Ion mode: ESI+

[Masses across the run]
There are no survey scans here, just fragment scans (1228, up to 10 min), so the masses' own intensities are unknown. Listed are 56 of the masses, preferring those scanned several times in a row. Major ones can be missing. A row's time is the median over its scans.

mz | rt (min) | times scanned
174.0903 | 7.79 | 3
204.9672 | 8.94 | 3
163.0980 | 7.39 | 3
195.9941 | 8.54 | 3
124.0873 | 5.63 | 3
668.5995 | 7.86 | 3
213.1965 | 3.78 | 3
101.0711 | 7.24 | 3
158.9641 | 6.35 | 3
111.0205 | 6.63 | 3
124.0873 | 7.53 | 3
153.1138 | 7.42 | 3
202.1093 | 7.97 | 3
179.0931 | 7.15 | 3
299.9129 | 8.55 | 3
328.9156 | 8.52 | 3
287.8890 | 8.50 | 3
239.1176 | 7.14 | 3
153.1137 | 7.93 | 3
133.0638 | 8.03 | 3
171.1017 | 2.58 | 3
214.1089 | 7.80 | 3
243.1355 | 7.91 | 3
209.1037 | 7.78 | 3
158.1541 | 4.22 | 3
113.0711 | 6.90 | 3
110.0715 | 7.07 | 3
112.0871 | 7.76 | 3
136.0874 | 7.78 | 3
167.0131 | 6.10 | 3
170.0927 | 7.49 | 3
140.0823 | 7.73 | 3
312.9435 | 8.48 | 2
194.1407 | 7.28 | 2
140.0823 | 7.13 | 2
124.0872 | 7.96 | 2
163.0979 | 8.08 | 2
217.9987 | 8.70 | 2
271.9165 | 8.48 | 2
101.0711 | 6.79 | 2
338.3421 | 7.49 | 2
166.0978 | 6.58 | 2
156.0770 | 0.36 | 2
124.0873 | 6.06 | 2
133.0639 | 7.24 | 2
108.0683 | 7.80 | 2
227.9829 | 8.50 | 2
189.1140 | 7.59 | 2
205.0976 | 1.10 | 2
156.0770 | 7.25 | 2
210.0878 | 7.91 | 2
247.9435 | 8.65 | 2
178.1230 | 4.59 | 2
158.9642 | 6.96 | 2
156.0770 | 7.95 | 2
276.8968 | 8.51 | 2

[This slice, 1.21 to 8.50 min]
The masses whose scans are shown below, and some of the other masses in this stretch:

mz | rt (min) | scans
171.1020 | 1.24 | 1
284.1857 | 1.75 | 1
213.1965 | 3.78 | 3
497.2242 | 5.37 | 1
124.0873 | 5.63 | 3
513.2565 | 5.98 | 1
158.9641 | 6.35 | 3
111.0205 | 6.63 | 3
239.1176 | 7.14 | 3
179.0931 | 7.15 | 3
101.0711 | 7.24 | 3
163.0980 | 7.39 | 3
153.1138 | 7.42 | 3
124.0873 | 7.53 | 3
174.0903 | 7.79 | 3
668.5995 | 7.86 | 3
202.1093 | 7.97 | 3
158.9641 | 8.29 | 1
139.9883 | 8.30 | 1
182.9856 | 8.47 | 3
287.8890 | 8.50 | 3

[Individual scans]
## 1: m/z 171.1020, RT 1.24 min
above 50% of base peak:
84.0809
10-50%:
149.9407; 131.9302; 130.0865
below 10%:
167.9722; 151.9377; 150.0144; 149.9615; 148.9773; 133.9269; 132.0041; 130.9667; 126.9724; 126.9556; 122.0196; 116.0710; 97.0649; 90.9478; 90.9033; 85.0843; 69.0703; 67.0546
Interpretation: Low-mass fragments fit 130.0865 C6H12NO2+, 97.0649 C6H9O+. No formula scored well. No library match.

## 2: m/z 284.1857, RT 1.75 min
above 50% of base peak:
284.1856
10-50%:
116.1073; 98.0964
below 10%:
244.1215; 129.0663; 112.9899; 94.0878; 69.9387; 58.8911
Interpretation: Ion formula C15H26NO4+; adduct and structure open.

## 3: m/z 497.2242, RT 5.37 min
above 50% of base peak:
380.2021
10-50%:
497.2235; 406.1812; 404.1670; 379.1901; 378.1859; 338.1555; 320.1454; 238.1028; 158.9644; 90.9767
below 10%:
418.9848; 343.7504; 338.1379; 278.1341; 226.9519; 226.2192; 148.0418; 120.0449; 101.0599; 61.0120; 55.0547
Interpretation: C31H30FN2O3+; most likely C31H29FN2O3 as [M+H]+. No structure assigned. (p = 0.75)

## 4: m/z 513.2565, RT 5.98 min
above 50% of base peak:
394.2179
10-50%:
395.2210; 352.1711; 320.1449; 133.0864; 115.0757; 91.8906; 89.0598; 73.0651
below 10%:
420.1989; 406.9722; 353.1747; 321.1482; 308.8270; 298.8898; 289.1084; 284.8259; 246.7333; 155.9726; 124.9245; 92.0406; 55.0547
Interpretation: C32H34FN2O3+; most likely C32H33FN2O3 as [M+H]+. No structure assigned. (p = 0.89). Class: Pyrroles.
Ranked candidates for C32H33FN2O3 [M+H]+:
- COC(=O)CCCCn1c(-c2ccc(F)cc2)c(-c2ccccc2)c(C(=O)Nc2ccccc2)c1C(C)C (in silico) 0.22
- other 0.78

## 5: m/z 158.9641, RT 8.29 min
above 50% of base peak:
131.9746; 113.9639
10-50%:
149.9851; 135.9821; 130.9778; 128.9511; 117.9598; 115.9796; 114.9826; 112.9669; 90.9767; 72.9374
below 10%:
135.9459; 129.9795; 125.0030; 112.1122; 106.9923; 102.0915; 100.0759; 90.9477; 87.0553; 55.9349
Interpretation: Reads as salt cluster ion. A better scan would help confirm this. (p = 0.78)

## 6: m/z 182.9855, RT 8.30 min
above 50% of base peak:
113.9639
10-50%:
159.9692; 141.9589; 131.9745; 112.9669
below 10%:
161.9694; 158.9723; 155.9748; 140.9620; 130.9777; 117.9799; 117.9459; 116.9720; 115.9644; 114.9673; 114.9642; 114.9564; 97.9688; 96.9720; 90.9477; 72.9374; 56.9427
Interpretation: Reads as inorganic or metal-containing ion. (p = 0.80)

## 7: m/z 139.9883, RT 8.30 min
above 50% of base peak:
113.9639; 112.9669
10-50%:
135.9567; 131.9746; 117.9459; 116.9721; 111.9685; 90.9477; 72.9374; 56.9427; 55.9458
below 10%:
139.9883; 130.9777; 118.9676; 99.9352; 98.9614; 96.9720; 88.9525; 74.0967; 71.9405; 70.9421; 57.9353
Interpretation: Reads as inorganic or metal-containing ion. (p = 0.80)

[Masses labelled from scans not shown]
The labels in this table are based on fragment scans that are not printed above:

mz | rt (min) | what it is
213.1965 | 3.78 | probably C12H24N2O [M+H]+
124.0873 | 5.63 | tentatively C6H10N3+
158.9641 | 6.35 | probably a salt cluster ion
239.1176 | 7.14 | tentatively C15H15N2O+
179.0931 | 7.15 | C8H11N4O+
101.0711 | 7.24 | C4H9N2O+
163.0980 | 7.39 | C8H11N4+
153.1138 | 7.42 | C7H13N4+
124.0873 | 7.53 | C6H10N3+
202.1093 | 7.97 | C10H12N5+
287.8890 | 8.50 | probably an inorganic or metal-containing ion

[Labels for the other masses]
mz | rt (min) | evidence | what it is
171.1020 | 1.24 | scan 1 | no label
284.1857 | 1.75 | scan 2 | probably C15H26NO4+
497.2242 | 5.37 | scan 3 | probably C31H29FN2O3 [M+H]+
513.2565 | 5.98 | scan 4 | probably C32H33FN2O3 [M+H]+
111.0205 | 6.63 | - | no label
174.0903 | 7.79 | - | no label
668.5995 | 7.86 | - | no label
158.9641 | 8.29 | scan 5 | probably a salt cluster ion
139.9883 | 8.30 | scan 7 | probably an inorganic or metal-containing ion
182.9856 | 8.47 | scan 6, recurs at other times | probably an inorganic or metal-containing ion (perhaps background, or a peak's tail)